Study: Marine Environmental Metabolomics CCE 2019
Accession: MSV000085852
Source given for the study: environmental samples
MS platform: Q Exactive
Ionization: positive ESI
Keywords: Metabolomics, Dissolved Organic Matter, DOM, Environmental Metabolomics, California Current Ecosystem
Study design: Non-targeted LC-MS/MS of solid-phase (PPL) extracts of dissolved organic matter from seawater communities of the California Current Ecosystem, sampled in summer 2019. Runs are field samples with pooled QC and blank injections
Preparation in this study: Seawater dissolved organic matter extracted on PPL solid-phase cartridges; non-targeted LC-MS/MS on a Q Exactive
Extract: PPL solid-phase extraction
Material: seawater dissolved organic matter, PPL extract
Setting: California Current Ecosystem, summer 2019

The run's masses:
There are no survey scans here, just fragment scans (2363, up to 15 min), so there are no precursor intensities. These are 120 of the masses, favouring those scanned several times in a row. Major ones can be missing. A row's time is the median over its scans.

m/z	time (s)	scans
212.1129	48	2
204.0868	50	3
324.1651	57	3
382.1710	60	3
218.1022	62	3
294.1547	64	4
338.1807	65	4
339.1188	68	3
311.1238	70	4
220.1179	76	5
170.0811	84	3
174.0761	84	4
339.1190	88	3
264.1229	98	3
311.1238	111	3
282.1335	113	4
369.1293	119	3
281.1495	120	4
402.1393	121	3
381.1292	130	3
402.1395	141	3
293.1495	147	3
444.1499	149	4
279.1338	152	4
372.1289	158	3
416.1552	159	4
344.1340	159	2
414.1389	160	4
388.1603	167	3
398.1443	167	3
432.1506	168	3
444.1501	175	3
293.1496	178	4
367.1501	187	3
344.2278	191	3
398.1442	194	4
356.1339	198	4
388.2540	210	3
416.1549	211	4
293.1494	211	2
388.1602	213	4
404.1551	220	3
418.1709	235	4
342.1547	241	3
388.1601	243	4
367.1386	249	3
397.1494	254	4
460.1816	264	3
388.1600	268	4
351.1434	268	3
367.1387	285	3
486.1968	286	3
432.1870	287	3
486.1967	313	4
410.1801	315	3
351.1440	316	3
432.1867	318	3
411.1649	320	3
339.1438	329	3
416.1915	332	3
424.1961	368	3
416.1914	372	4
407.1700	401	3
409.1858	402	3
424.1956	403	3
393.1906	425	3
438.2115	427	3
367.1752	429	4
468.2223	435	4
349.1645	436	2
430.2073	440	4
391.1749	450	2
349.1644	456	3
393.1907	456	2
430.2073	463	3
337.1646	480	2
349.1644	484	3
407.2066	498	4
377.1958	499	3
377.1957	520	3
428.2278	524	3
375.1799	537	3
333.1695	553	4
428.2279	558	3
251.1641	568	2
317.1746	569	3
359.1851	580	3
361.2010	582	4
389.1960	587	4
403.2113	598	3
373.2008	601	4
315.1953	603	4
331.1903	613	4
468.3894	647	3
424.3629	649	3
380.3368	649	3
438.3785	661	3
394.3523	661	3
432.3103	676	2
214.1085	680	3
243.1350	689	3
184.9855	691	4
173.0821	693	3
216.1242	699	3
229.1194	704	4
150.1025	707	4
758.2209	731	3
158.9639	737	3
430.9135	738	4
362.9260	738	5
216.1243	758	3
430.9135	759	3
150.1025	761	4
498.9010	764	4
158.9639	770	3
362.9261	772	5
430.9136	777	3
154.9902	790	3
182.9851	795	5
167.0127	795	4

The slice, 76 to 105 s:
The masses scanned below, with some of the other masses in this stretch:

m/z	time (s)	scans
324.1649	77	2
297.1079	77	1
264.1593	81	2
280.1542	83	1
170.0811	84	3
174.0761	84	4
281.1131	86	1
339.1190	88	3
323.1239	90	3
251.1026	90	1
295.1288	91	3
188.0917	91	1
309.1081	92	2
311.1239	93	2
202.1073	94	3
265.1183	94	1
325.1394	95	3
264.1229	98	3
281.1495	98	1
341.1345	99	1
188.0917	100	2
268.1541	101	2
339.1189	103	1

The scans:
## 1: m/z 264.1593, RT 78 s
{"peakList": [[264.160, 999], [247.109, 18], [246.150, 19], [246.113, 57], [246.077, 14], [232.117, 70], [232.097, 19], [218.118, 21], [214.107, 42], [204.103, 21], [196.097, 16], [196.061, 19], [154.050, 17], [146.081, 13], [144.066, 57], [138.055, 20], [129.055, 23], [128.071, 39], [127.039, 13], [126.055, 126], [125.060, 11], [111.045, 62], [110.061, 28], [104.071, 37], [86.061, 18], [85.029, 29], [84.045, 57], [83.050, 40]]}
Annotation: Ion formula C15H22NO3+; adduct and structure open. (p = 0.97).
Peak formulas, by exact mass:
- 264.160 = precursor
- 246.150 = C15H20NO2+ (H2O lost)
- 218.118 = C13H16NO2+ (C2H6O lost)
- 204.103 = C12H14NO2+ (C3H8O lost)
- 196.097 = C10H14NO3+ (C5H8 lost)
- 154.050 = C7H8NO3+
- 146.081 = C6H12NO3+
- 144.066 = C6H10NO3+
- 138.055 = C7H8NO2+
- 129.055 = C6H9O3+
- 128.071 = C6H10NO2+
- 127.039 = C6H7O3+
- 126.055 = C6H8NO2+
- 125.060 = C7H9O2+
- 111.045 = C6H7O2+
- 110.061 = C6H8NO+
- 104.071 = C4H10NO2+
- 86.061 = C4H8NO+
- 85.029 = C4H5O2+
- 84.045 = C4H6NO+
- 83.050 = C5H7O+

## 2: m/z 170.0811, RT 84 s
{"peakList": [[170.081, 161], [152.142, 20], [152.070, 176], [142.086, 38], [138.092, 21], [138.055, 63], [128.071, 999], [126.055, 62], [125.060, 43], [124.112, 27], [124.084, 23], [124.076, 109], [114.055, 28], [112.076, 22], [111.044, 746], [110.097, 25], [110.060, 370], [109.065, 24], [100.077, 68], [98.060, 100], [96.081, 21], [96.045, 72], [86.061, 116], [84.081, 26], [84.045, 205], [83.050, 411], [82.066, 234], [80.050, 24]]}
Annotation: Ion formula C8H12NO3+; adduct and structure open. Possibly formed in the source. (p = 1.00).
Peak formulas, by exact mass:
- 170.081 = precursor
- 152.070 = C8H10NO2+ (H2O lost)
- 138.055 = C7H8NO2+ (CH4O lost)
- 128.071 = C6H10NO2+ (C2H2O lost)
- 126.055 = C6H8NO2+ (C2H4O lost)
- 125.060 = C7H9O2+ (CH3NO lost)
- 124.076 = C7H10NO+ (CH2O2 lost)
- 111.044 = C6H7O2+ (C2H5NO lost)
- 110.060 = C6H8NO+ (C2H4O2 lost)
- 100.077 = C5H10NO+ (C3H2O2 lost)
- 98.060 = C5H8NO+ (C3H4O2 lost)
- 96.045 = C5H6NO+ (C3H6O2 lost)
- 86.061 = C4H8NO+ (C4H4O2 lost)
- 84.045 = C4H6NO+ (C4H6O2 lost)
- 83.050 = C5H7O+ (C3H5NO2 lost)
- 82.066 = C5H8N+ (C3H4O3 lost)

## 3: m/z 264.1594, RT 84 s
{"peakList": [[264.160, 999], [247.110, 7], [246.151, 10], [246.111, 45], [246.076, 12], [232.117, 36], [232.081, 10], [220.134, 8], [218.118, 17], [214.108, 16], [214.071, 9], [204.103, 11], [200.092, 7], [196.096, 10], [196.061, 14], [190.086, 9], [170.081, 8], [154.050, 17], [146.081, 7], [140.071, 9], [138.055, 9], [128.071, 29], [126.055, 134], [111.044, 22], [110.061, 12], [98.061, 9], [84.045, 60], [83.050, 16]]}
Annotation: Ion formula C15H22NO3+; adduct and structure open. (p = 0.97).
Peak formulas, by exact mass:
- 264.160 = precursor
- 246.151 = C15H20NO2+ (H2O lost)
- 220.134 = C13H18NO2+ (C2H4O lost)
- 218.118 = C13H16NO2+ (C2H6O lost)
- 204.103 = C12H14NO2+ (C3H8O lost)
- 190.086 = C11H12NO2+ (C4H10O lost)
- 170.081 = C8H12NO3+ (C7H10 lost)
- 154.050 = C7H8NO3+
- 146.081 = C6H12NO3+
- 140.071 = C7H10NO2+
- 138.055 = C7H8NO2+
- 128.071 = C6H10NO2+
- 126.055 = C6H8NO2+
- 111.044 = C6H7O2+
- 110.061 = C6H8NO+
- 98.061 = C5H8NO+
- 84.045 = C4H6NO+
- 83.050 = C5H7O+

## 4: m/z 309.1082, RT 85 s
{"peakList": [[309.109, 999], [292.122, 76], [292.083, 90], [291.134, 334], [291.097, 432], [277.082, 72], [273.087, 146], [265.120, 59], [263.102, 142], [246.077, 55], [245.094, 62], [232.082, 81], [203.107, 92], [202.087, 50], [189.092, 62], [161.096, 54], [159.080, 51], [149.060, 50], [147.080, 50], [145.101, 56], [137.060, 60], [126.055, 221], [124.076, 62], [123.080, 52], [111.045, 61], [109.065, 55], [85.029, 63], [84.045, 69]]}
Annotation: Ion formula C14H17N2O6+; adduct and structure open. (p = 0.99).
Chance of each structure for C14H16N2O6 [M+H]+:
- Indicaxanthin, O=C([O-])C1=CC(=CC=[N+]2CCCC2C(=O)O)CC(C(=O)O)N1, p=10%
- none of these, p=90%
Peak formulas, by exact mass:
- 309.109 = precursor
- 292.083 = C14H14NO6+ (NH3 lost)
- 291.097 = C14H15N2O5+ (H2O lost)
- 277.082 = C13H13N2O5+ (CH4O lost)
- 273.087 = C14H13N2O4+ (2 H2O lost)
- 265.120 = C13H17N2O4+ (CO2 lost)
- 263.102 = C13H15N2O4+ (CH2O2 lost)
- 246.077 = C13H12NO4+ (CH5NO2 lost)
- 245.094 = C13H13N2O3+ (CH2O2 + H2O lost)
- 232.082 = C9H14NO6+ (C5H3N lost)
- 203.107 = C13H15O2+
- 202.087 = C12H12NO2+
- 189.092 = C12H13O2+
- 161.096 = C11H13O+
- 159.080 = C11H11O+
- 149.060 = C9H9O2+
- 147.080 = C10H11O+
- 145.101 = C11H13+
- 137.060 = C8H9O2+
- 126.055 = C6H8NO2+
- 124.076 = C7H10NO+
- 123.080 = C8H11O+
- 111.045 = C6H7O2+
- 109.065 = C7H9O+
- 85.029 = C4H5O2+
- 84.045 = C4H6NO+

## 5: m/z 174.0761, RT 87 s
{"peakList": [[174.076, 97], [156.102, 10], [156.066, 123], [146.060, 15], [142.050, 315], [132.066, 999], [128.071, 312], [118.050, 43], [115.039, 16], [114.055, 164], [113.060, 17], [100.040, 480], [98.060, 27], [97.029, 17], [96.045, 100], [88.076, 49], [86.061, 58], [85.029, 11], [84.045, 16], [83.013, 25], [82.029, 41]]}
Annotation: C7H12NO4+; most likely C7H11NO4 as [M+H]+. No structure assigned. (p = 0.90).
Peak formulas, by exact mass:
- 174.076 = precursor
- 156.066 = C7H10NO3+ (H2O lost)
- 142.050 = C6H8NO3+ (CH4O lost)
- 132.066 = C5H10NO3+ (C2H2O lost)
- 128.071 = C6H10NO2+ (CH2O2 lost)
- 118.050 = C4H8NO3+ (C3H4O lost)
- 114.055 = C5H8NO2+ (C2H4O2 lost)
- 100.040 = C4H6NO2+ (C3H6O2 lost)
- 96.045 = C5H6NO+ (C2H6O3 lost)
- 88.076 = C4H10NO+ (C3H2O3 lost)
- 86.061 = C4H8NO+ (C3H4O3 lost)
- 82.029 = C4H4NO+ (C3H8O3 lost)

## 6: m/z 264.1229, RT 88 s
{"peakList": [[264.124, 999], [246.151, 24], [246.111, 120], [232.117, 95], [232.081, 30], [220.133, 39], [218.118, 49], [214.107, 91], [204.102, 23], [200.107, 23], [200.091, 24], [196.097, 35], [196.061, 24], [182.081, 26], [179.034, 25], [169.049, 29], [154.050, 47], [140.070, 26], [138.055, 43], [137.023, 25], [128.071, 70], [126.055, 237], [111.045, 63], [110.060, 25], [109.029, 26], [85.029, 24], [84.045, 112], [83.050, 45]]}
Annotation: Ion formula C14H18NO4+; adduct and structure open. (p = 0.99).
Peak formulas, by exact mass:
- 264.124 = precursor
- 220.133 = C13H18NO2+ (CO2 lost)
- 218.118 = C13H16NO2+ (CH2O2 lost)
- 214.107 = C10H16NO4+ (C4H2 lost)
- 204.102 = C12H14NO2+ (C2H4O2 lost)
- 200.107 = C13H14NO+ (CH2O2 + H2O lost)
- 196.097 = C10H14NO3+ (C4H4O lost)
- 196.061 = C9H10NO4+ (C5H8 lost)
- 182.081 = C9H12NO3+ (C5H6O lost)
- 179.034 = C9H7O4+ (C5H11N lost)
- 169.049 = C8H9O4+ (C6H9N lost)
- 154.050 = C7H8NO3+
- 140.070 = C7H10NO2+
- 138.055 = C7H8NO2+
- 137.023 = C7H5O3+
- 128.071 = C6H10NO2+
- 126.055 = C6H8NO2+
- 111.045 = C6H7O2+
- 110.060 = C6H8NO+
- 109.029 = C6H5O2+
- 85.029 = C4H5O2+
- 84.045 = C4H6NO+
- 83.050 = C5H7O+

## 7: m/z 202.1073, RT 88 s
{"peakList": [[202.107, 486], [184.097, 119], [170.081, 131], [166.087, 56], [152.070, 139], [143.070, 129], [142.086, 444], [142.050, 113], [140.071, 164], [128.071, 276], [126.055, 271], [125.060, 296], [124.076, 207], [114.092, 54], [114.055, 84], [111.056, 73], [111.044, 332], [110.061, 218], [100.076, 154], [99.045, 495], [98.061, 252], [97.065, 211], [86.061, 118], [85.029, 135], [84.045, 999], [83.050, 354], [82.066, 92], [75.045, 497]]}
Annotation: Ion formula C9H16NO4+; adduct and structure open. (p = 1.00).
Peak formulas, by exact mass:
- 202.107 = precursor
- 184.097 = C9H14NO3+ (H2O lost)
- 170.081 = C8H12NO3+ (CH4O lost)
- 166.087 = C9H12NO2+ (2 H2O lost)
- 152.070 = C8H10NO2+
- 143.070 = C7H11O3+ (C2H5NO lost)
- 142.086 = C7H12NO2+ (C2H4O2 lost)
- 142.050 = C6H8NO3+ (C3H8O lost)
- 140.071 = C7H10NO2+ (C2H6O2 lost)
- 128.071 = C6H10NO2+ (C3H6O2 lost)
- 126.055 = C6H8NO2+ (C3H8O2 lost)
- 125.060 = C7H9O2+ (C2H7NO2 lost)
- 124.076 = C7H10NO+ (C2H6O3 lost)
- 114.092 = C6H12NO+ (C3H4O3 lost)
- 114.055 = C5H8NO2+ (C4H8O2 lost)
- 111.044 = C6H7O2+ (C3H9NO2 lost)
- 110.061 = C6H8NO+ (C3H8O3 lost)
- 100.076 = C5H10NO+
- 99.045 = C5H7O2+
- 98.061 = C5H8NO+
- 97.065 = C6H9O+
- 86.061 = C4H8NO+
- 85.029 = C4H5O2+
- 84.045 = C4H6NO+
- 83.050 = C5H7O+
- 82.066 = C5H8N+
- 75.045 = C3H7O2+

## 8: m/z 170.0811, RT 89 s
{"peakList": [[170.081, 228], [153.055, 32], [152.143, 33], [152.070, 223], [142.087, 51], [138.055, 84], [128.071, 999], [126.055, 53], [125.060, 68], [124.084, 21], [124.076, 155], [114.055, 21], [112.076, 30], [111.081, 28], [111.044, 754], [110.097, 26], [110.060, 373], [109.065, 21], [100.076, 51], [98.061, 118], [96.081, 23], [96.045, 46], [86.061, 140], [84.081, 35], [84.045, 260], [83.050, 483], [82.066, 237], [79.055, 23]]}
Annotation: Ion formula C8H12NO3+; adduct and structure open. Possibly formed in the source. (p = 1.00).
Peak formulas, by exact mass:
- 170.081 = precursor
- 152.070 = C8H10NO2+ (H2O lost)
- 142.087 = C7H12NO2+ (CO lost)
- 138.055 = C7H8NO2+ (CH4O lost)
- 128.071 = C6H10NO2+ (C2H2O lost)
- 126.055 = C6H8NO2+ (C2H4O lost)
- 125.060 = C7H9O2+ (CH3NO lost)
- 124.076 = C7H10NO+ (CH2O2 lost)
- 111.044 = C6H7O2+ (C2H5NO lost)
- 110.060 = C6H8NO+ (C2H4O2 lost)
- 100.076 = C5H10NO+ (C3H2O2 lost)
- 98.061 = C5H8NO+ (C3H4O2 lost)
- 96.045 = C5H6NO+ (C3H6O2 lost)
- 86.061 = C4H8NO+ (C4H4O2 lost)
- 84.045 = C4H6NO+ (C4H6O2 lost)
- 83.050 = C5H7O+ (C3H5NO2 lost)
- 82.066 = C5H8N+ (C3H4O3 lost)

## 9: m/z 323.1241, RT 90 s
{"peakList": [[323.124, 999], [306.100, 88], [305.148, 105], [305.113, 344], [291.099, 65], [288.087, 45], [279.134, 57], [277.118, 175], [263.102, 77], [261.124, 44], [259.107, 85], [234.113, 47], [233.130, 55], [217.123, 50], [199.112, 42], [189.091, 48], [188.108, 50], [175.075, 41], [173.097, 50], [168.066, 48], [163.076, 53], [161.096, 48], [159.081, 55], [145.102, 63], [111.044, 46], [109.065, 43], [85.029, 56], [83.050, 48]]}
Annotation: Ion formula C15H19N2O6+; adduct and structure open. (p = 0.99).
Peak formulas, by exact mass:
- 323.124 = precursor
- 306.100 = C15H16NO6+ (NH3 lost)
- 305.113 = C15H17N2O5+ (H2O lost)
- 291.099 = C14H15N2O5+ (CH4O lost)
- 288.087 = C15H14NO5+ (H2O + NH3 lost)
- 279.134 = C14H19N2O4+ (CO2 lost)
- 263.102 = C13H15N2O4+ (C2H4O2 lost)
- 261.124 = C14H17N2O3+ (CH2O3 lost)
- 259.107 = C11H17NO6+•
- 234.113 = C13H16NO3+ (C2H3NO3 lost)
- 233.130 = C13H17N2O2+ (C2H2O4 lost)
- 217.123 = C14H17O2+
- 199.112 = C14H15O+
- 189.091 = C12H13O2+
- 188.108 = C12H14NO+
- 175.075 = C11H11O2+
- 168.066 = C8H10NO3+
- 163.076 = C10H11O2+
- 161.096 = C11H13O+
- 159.081 = C11H11O+
- 145.102 = C11H13+
- 111.044 = C6H7O2+
- 109.065 = C7H9O+
- 85.029 = C4H5O2+
- 83.050 = C5H7O+

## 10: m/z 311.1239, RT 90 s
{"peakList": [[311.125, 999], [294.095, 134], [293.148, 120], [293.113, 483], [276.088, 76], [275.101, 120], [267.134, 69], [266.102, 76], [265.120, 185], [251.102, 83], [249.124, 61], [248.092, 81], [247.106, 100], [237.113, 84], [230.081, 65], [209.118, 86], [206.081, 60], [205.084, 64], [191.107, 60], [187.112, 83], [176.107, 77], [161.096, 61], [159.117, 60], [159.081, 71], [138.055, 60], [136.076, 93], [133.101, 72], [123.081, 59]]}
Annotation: C14H19N2O6+; most likely C14H18N2O6 as [M+H]+. No structure assigned. (p = 0.84).
Peak formulas, by exact mass:
- 311.125 = precursor
- 293.113 = C14H17N2O5+ (H2O lost)
- 276.088 = C14H14NO5+ (H2O + NH3 lost)
- 267.134 = C13H19N2O4+ (CO2 lost)
- 266.102 = C13H16NO5+ (CH3NO lost)
- 265.120 = C13H17N2O4+ (CH2O2 lost)
- 249.124 = C13H17N2O3+ (CH2O3 lost)
- 248.092 = C13H14NO4+ (CH5NO2 lost)
- 237.113 = C13H17O4+ (CH2N2O2 lost)
- 230.081 = C13H12NO3+
- 209.118 = C12H17O3+
- 206.081 = C11H12NO3+
- 191.107 = C12H15O2+
- 187.112 = C13H15O+
- 176.107 = C11H14NO+
- 161.096 = C11H13O+
- 159.117 = C12H15+
- 159.081 = C11H11O+
- 138.055 = C7H8NO2+
- 136.076 = C8H10NO+
- 133.101 = C10H13+
- 123.081 = C8H11O+

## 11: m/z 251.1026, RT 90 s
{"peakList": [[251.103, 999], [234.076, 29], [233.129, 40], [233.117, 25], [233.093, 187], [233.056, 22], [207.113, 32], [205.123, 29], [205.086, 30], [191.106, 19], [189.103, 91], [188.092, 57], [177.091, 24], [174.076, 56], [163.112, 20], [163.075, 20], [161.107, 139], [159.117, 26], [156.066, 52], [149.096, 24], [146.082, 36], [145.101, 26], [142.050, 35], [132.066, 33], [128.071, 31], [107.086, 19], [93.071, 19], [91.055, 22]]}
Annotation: Ion formula C12H15N2O4+; adduct and structure open. (p = 0.99).
Peak formulas, by exact mass:
- 251.103 = precursor
- 234.076 = C12H12NO4+ (NH3 lost)
- 233.093 = C12H13N2O3+ (H2O lost)
- 207.113 = C11H15N2O2+ (CO2 lost)
- 189.103 = C11H13N2O+ (CH2O3 lost)
- 177.091 = C11H13O2+ (CH2N2O2 lost)
- 174.076 = C7H12NO4+ (C5H3N lost)
- 161.107 = C10H13N2+ (C2H2O4 lost)
- 156.066 = C7H10NO3+ (C5H5NO lost)
- 149.096 = C10H13O+
- 146.082 = C6H12NO3+
- 145.101 = C11H13+
- 142.050 = C6H8NO3+
- 132.066 = C5H10NO3+
- 128.071 = C6H10NO2+
- 107.086 = C8H11+
- 93.071 = C7H9+
- 91.055 = C7H7+

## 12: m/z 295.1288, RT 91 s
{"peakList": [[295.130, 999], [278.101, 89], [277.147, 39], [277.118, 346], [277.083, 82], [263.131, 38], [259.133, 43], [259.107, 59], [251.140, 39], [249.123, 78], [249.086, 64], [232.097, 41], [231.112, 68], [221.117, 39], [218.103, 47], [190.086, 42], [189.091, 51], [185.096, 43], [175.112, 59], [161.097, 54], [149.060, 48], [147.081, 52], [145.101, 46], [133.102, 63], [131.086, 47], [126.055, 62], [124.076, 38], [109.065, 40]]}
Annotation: C14H19N2O5+; most likely C14H18N2O5 as [M+H]+. No structure assigned. (p = 0.79).
Chance of each structure for C14H18N2O5 [M+H]+:
- CCOC(=O)c1cnc2n(c1=O)C(C)CCC2CC(=O)O, p=18%
- none of these, p=82%
Peak formulas, by exact mass:
- 295.130 = precursor
- 277.118 = C14H17N2O4+ (H2O lost)
- 251.140 = C13H19N2O3+ (CO2 lost)
- 249.123 = C13H17N2O3+ (CH2O2 lost)
- 232.097 = C13H14NO3+ (CH5NO2 lost)
- 221.117 = C13H17O3+ (CH2N2O2 lost)
- 218.103 = C9H16NO5+ (C5H3N lost)
- 190.086 = C11H12NO2+
- 189.091 = C12H13O2+
- 185.096 = C13H13O+
- 175.112 = C12H15O+
- 161.097 = C11H13O+
- 149.060 = C9H9O2+
- 147.081 = C10H11O+
- 145.101 = C11H13+
- 133.102 = C10H13+
- 131.086 = C10H11+
- 126.055 = C6H8NO2+
- 124.076 = C7H10NO+
- 109.065 = C7H9O+

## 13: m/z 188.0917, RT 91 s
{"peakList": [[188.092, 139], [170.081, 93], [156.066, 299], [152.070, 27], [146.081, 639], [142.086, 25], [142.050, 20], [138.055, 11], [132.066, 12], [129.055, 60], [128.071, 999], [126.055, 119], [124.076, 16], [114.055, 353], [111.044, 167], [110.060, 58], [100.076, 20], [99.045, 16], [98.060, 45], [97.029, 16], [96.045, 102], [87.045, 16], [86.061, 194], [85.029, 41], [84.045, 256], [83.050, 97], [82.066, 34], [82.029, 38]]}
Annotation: Ion formula C8H14NO4+; adduct and structure open. (p = 1.00). Class: Organooxygen compounds.
Peak formulas, by exact mass:
- 188.092 = precursor
- 170.081 = C8H12NO3+ (H2O lost)
- 156.066 = C7H10NO3+ (CH4O lost)
- 146.081 = C6H12NO3+ (C2H2O lost)
- 129.055 = C6H9O3+ (C2H5NO lost)
- 128.071 = C6H10NO2+ (C2H4O2 lost)
- 126.055 = C6H8NO2+ (C2H6O2 lost)
- 114.055 = C5H8NO2+ (C3H6O2 lost)
- 111.044 = C6H7O2+ (C2H7NO2 lost)
- 110.060 = C6H8NO+ (C2H6O3 lost)
- 98.060 = C5H8NO+ (C3H6O3 lost)
- 96.045 = C5H6NO+ (C3H8O3 lost)
- 86.061 = C4H8NO+
- 85.029 = C4H5O2+
- 84.045 = C4H6NO+
- 83.050 = C5H7O+

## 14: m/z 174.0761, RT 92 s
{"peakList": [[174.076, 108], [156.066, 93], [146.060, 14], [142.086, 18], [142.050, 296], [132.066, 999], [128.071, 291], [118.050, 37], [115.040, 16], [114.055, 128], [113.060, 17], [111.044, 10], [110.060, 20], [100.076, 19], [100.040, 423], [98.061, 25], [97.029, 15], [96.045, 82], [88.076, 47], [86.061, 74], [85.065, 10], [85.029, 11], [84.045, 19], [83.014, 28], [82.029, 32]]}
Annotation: Ion formula C7H12NO4+; adduct and structure open. (p = 1.00).
Peak formulas, by exact mass:
- 174.076 = precursor
- 156.066 = C7H10NO3+ (H2O lost)
- 142.050 = C6H8NO3+ (CH4O lost)
- 132.066 = C5H10NO3+ (C2H2O lost)
- 128.071 = C6H10NO2+ (CH2O2 lost)
- 114.055 = C5H8NO2+ (C2H4O2 lost)
- 100.040 = C4H6NO2+ (C3H6O2 lost)
- 96.045 = C5H6NO+ (C2H6O3 lost)
- 88.076 = C4H10NO+ (C3H2O3 lost)
- 86.061 = C4H8NO+ (C3H4O3 lost)

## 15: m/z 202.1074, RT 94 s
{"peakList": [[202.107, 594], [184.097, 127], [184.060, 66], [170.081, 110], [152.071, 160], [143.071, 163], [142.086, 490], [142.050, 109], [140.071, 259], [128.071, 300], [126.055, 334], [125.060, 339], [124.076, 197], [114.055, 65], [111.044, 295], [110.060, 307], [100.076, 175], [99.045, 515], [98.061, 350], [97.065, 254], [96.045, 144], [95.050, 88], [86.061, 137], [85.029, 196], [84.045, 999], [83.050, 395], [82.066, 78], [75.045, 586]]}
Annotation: Ion formula C9H16NO4+; adduct and structure open. (p = 1.00).
Peak formulas, by exact mass:
- 202.107 = precursor
- 184.097 = C9H14NO3+ (H2O lost)
- 170.081 = C8H12NO3+ (CH4O lost)
- 152.071 = C8H10NO2+
- 143.071 = C7H11O3+ (C2H5NO lost)
- 142.086 = C7H12NO2+ (C2H4O2 lost)
- 142.050 = C6H8NO3+ (C3H8O lost)
- 140.071 = C7H10NO2+ (C2H6O2 lost)
- 128.071 = C6H10NO2+ (C3H6O2 lost)
- 126.055 = C6H8NO2+ (C3H8O2 lost)
- 125.060 = C7H9O2+ (C2H7NO2 lost)
- 124.076 = C7H10NO+ (C2H6O3 lost)
- 114.055 = C5H8NO2+ (C4H8O2 lost)
- 111.044 = C6H7O2+ (C3H9NO2 lost)
- 110.060 = C6H8NO+ (C3H8O3 lost)
- 100.076 = C5H10NO+
- 99.045 = C5H7O2+
- 98.061 = C5H8NO+
- 97.065 = C6H9O+
- 96.045 = C5H6NO+
- 95.050 = C6H7O+
- 86.061 = C4H8NO+
- 85.029 = C4H5O2+
- 84.045 = C4H6NO+
- 83.050 = C5H7O+
- 82.066 = C5H8N+
- 75.045 = C3H7O2+

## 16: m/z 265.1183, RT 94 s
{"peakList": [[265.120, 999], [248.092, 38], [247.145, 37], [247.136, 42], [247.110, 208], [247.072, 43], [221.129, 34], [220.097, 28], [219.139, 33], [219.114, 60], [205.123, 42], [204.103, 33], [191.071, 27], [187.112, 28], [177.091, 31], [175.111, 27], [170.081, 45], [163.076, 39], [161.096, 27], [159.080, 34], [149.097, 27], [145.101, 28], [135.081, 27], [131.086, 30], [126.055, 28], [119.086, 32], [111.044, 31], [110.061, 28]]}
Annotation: Ion formula C13H17N2O4+; adduct and structure open. (p = 0.95).
Peak formulas, by exact mass:
- 265.120 = precursor
- 248.092 = C13H14NO4+ (NH3 lost)
- 247.110 = C13H15N2O3+ (H2O lost)
- 221.129 = C12H17N2O2+ (CO2 lost)
- 220.097 = C12H14NO3+ (CH3NO lost)
- 219.114 = C12H15N2O2+ (CH2O2 lost)
- 204.103 = C12H14NO2+ (CH3NO2 lost)
- 191.071 = C11H11O3+ (C2H6N2O lost)
- 177.091 = C11H13O2+ (C2H4N2O2 lost)
- 170.081 = C8H12NO3+ (C5H5NO lost)
- 163.076 = C10H11O2+
- 161.096 = C11H13O+
- 159.080 = C11H11O+
- 149.097 = C10H13O+
- 145.101 = C11H13+
- 135.081 = C9H11O+
- 131.086 = C10H11+
- 126.055 = C6H8NO2+
- 119.086 = C9H11+
- 111.044 = C6H7O2+
- 110.061 = C6H8NO+

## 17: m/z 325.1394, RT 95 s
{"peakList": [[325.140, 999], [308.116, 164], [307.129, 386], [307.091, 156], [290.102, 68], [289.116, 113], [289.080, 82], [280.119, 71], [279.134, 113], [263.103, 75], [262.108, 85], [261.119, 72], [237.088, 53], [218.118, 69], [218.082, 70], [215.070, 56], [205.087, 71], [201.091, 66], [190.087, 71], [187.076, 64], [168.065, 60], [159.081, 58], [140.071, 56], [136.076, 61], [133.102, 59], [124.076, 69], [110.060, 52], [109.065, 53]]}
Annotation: Ion formula C15H21N2O6+; adduct and structure open. (p = 0.97).
Peak formulas, by exact mass:
- 325.140 = precursor
- 307.129 = C15H19N2O5+ (H2O lost)
- 290.102 = C15H16NO5+ (H2O + NH3 lost)
- 280.119 = C14H18NO5+ (CH3NO lost)
- 279.134 = C14H19N2O4+ (CH2O2 lost)
- 263.103 = C13H15N2O4+ (C2H6O2 lost)
- 262.108 = C14H16NO4+ (CH5NO2 lost)
- 237.088 = C11H13N2O4+ (C4H8O2 lost)
- 218.118 = C13H16NO2+
- 218.082 = C12H12NO3+
- 215.070 = C13H11O3+
- 205.087 = C12H13O3+
- 201.091 = C13H13O2+
- 190.087 = C11H12NO2+
- 187.076 = C12H11O2+
- 168.065 = C8H10NO3+
- 159.081 = C11H11O+
- 140.071 = C7H10NO2+
- 136.076 = C8H10NO+
- 133.102 = C10H13+
- 124.076 = C7H10NO+
- 110.060 = C6H8NO+
- 109.065 = C7H9O+

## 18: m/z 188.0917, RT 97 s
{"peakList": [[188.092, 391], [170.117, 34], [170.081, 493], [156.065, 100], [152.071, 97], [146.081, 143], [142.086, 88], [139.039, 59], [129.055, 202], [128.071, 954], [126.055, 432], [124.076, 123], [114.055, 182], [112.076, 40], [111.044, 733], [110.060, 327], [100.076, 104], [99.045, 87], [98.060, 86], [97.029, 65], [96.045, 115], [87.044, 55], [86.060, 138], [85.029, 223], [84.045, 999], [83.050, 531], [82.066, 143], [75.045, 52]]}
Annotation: Ion formula C8H14NO4+; adduct and structure open. (p = 1.00). Class: Organooxygen compounds.
Peak formulas, by exact mass:
- 188.092 = precursor
- 170.081 = C8H12NO3+ (H2O lost)
- 156.065 = C7H10NO3+ (CH4O lost)
- 152.071 = C8H10NO2+ (2 H2O lost)
- 146.081 = C6H12NO3+ (C2H2O lost)
- 142.086 = C7H12NO2+ (CH2O2 lost)
- 139.039 = C7H7O3+
- 129.055 = C6H9O3+ (C2H5NO lost)
- 128.071 = C6H10NO2+ (C2H4O2 lost)
- 126.055 = C6H8NO2+ (C2H6O2 lost)
- 124.076 = C7H10NO+ (CH2O2 + H2O lost)
- 114.055 = C5H8NO2+ (C3H6O2 lost)
- 111.044 = C6H7O2+ (C2H7NO2 lost)
- 110.060 = C6H8NO+ (C2H6O3 lost)
- 100.076 = C5H10NO+ (C3H4O3 lost)
- 99.045 = C5H7O2+ (C3H7NO2 lost)
- 98.060 = C5H8NO+ (C3H6O3 lost)
- 97.029 = C5H5O2+ (C3H9NO2 lost)
- 96.045 = C5H6NO+ (C3H8O3 lost)
- 87.044 = C4H7O2+
- 86.060 = C4H8NO+
- 85.029 = C4H5O2+
- 84.045 = C4H6NO+
- 83.050 = C5H7O+
- 82.066 = C5H8N+
- 75.045 = C3H7O2+

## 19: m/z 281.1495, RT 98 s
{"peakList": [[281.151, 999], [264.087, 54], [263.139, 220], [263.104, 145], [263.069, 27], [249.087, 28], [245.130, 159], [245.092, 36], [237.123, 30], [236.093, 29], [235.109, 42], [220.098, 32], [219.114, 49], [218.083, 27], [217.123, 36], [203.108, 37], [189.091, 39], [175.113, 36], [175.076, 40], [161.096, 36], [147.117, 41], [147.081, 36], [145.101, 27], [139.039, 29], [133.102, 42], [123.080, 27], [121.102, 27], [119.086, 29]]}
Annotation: Ion formula C14H21N2O4+; adduct and structure open. (p = 0.95).
Peak formulas, by exact mass:
- 281.151 = precursor
- 263.139 = C14H19N2O3+ (H2O lost)
- 245.130 = C14H17N2O2+ (2 H2O lost)
- 236.093 = C12H14NO4+ (C2H7N lost)
- 235.109 = C12H15N2O3+ (C2H6O lost)
- 220.098 = C12H14NO3+ (C2H7NO lost)
- 219.114 = C12H15N2O2+ (C2H6O2 lost)
- 218.083 = C12H12NO3+
- 203.108 = C13H15O2+ (CH6N2O2 lost)
- 189.091 = C12H13O2+ (C2H8N2O2 lost)
- 175.113 = C12H15O+
- 175.076 = C11H11O2+
- 161.096 = C11H13O+
- 147.117 = C11H15+
- 147.081 = C10H11O+
- 145.101 = C11H13+
- 139.039 = C7H7O3+
- 133.102 = C10H13+
- 123.080 = C8H11O+
- 121.102 = C9H13+
- 119.086 = C9H11+

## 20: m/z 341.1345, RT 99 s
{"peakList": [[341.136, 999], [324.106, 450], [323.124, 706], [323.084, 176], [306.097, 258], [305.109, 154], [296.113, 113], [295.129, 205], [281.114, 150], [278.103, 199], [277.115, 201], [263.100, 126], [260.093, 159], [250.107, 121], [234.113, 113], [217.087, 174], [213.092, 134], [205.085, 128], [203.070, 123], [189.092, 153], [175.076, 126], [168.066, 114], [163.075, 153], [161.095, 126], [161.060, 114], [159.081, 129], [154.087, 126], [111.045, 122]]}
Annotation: Ion formula C15H21N2O7+; adduct and structure open. (p = 0.95).
Peak formulas, by exact mass:
- 341.136 = precursor
- 323.124 = C15H19N2O6+ (H2O lost)
- 306.097 = C15H16NO6+ (H2O + NH3 lost)
- 296.113 = C14H18NO6+ (CH3NO lost)
- 295.129 = C14H19N2O5+ (CH2O2 lost)
- 281.114 = C13H17N2O5+ (C2H4O2 lost)
- 278.103 = C14H16NO5+ (CH5NO2 lost)
- 260.093 = C14H14NO4+
- 250.107 = C13H16NO4+ (C2H5NO3 lost)
- 234.113 = C13H16NO3+
- 217.087 = C13H13O3+
- 213.092 = C14H13O2+
- 203.070 = C12H11O3+
- 189.092 = C12H13O2+
- 175.076 = C11H11O2+
- 168.066 = C8H10NO3+
- 163.075 = C10H11O2+
- 161.060 = C10H9O2+
- 159.081 = C11H11O+
- 154.087 = C8H12NO2+
- 111.045 = C6H7O2+

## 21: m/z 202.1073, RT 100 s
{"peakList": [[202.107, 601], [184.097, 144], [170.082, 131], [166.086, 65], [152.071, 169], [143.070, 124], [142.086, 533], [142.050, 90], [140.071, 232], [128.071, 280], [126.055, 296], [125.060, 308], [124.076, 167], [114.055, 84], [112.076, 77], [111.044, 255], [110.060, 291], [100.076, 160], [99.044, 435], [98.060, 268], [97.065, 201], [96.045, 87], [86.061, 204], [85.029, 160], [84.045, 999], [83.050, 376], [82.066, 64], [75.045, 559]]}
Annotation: Ion formula C9H16NO4+; adduct and structure open. (p = 1.00).
Peak formulas, by exact mass:
- 202.107 = precursor
- 184.097 = C9H14NO3+ (H2O lost)
- 170.082 = C8H12NO3+ (CH4O lost)
- 166.086 = C9H12NO2+ (2 H2O lost)
- 152.071 = C8H10NO2+
- 143.070 = C7H11O3+ (C2H5NO lost)
- 142.086 = C7H12NO2+ (C2H4O2 lost)
- 142.050 = C6H8NO3+ (C3H8O lost)
- 140.071 = C7H10NO2+ (C2H6O2 lost)
- 128.071 = C6H10NO2+ (C3H6O2 lost)
- 126.055 = C6H8NO2+ (C3H8O2 lost)
- 125.060 = C7H9O2+ (C2H7NO2 lost)
- 124.076 = C7H10NO+ (C2H6O3 lost)
- 114.055 = C5H8NO2+ (C4H8O2 lost)
- 112.076 = C6H10NO+ (C3H6O3 lost)
- 111.044 = C6H7O2+ (C3H9NO2 lost)
- 110.060 = C6H8NO+ (C3H8O3 lost)
- 100.076 = C5H10NO+
- 99.044 = C5H7O2+
- 98.060 = C5H8NO+
- 97.065 = C6H9O+
- 96.045 = C5H6NO+
- 86.061 = C4H8NO+
- 85.029 = C4H5O2+
- 84.045 = C4H6NO+
- 83.050 = C5H7O+
- 82.066 = C5H8N+
- 75.045 = C3H7O2+

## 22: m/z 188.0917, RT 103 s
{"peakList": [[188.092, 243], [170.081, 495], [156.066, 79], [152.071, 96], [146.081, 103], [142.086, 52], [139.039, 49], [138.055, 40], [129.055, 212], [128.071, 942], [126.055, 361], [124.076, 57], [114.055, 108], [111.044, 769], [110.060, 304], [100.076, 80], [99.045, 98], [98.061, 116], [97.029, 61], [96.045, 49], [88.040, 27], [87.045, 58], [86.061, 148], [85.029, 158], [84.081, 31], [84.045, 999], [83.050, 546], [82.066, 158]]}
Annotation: Ion formula C8H14NO4+; adduct and structure open. (p = 1.00). Class: Organooxygen compounds.
Peak formulas, by exact mass:
- 188.092 = precursor
- 170.081 = C8H12NO3+ (H2O lost)
- 156.066 = C7H10NO3+ (CH4O lost)
- 152.071 = C8H10NO2+ (2 H2O lost)
- 142.086 = C7H12NO2+ (CH2O2 lost)
- 139.039 = C7H7O3+
- 129.055 = C6H9O3+ (C2H5NO lost)
- 128.071 = C6H10NO2+ (C2H4O2 lost)
- 126.055 = C6H8NO2+ (C2H6O2 lost)
- 124.076 = C7H10NO+ (CH2O2 + H2O lost)
- 114.055 = C5H8NO2+ (C3H6O2 lost)
- 111.044 = C6H7O2+ (C2H7NO2 lost)
- 110.060 = C6H8NO+ (C2H6O3 lost)
- 100.076 = C5H10NO+ (C3H4O3 lost)
- 99.045 = C5H7O2+ (C3H7NO2 lost)
- 98.061 = C5H8NO+ (C3H6O3 lost)
- 97.029 = C5H5O2+ (C3H9NO2 lost)
- 96.045 = C5H6NO+ (C3H8O3 lost)
- 87.045 = C4H7O2+
- 86.061 = C4H8NO+
- 85.029 = C4H5O2+
- 84.045 = C4H6NO+
- 83.050 = C5H7O+
- 82.066 = C5H8N+

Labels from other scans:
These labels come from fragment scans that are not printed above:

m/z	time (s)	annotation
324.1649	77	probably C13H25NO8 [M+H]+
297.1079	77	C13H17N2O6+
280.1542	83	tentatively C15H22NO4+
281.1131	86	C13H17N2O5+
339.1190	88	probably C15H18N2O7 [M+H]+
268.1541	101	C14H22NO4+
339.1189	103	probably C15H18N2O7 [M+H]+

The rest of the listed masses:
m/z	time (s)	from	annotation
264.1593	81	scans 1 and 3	C15H22NO3+
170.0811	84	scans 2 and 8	C8H12NO3+
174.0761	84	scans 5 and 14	probably C7H11NO4 [M+H]+
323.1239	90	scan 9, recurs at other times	C15H19N2O6+ (perhaps background, or a peak's tail)
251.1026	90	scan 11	C12H15N2O4+
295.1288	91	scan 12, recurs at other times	probably C14H18N2O5 [M+H]+ (perhaps background, or a peak's tail)
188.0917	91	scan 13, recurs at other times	C8H14NO4+ (perhaps background, or a peak's tail)
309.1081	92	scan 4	C14H17N2O6+
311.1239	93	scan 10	probably C14H18N2O6 [M+H]+
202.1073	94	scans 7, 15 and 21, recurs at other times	C9H16NO4+ (perhaps background, or a peak's tail)
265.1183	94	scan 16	C13H17N2O4+
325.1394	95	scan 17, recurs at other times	C15H21N2O6+ (perhaps background, or a peak's tail)
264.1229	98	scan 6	C14H18NO4+
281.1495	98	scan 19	C14H21N2O4+
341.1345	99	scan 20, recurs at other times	C15H21N2O7+ (perhaps background, or a peak's tail)
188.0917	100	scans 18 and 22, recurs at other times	C8H14NO4+ (perhaps background, or a peak's tail)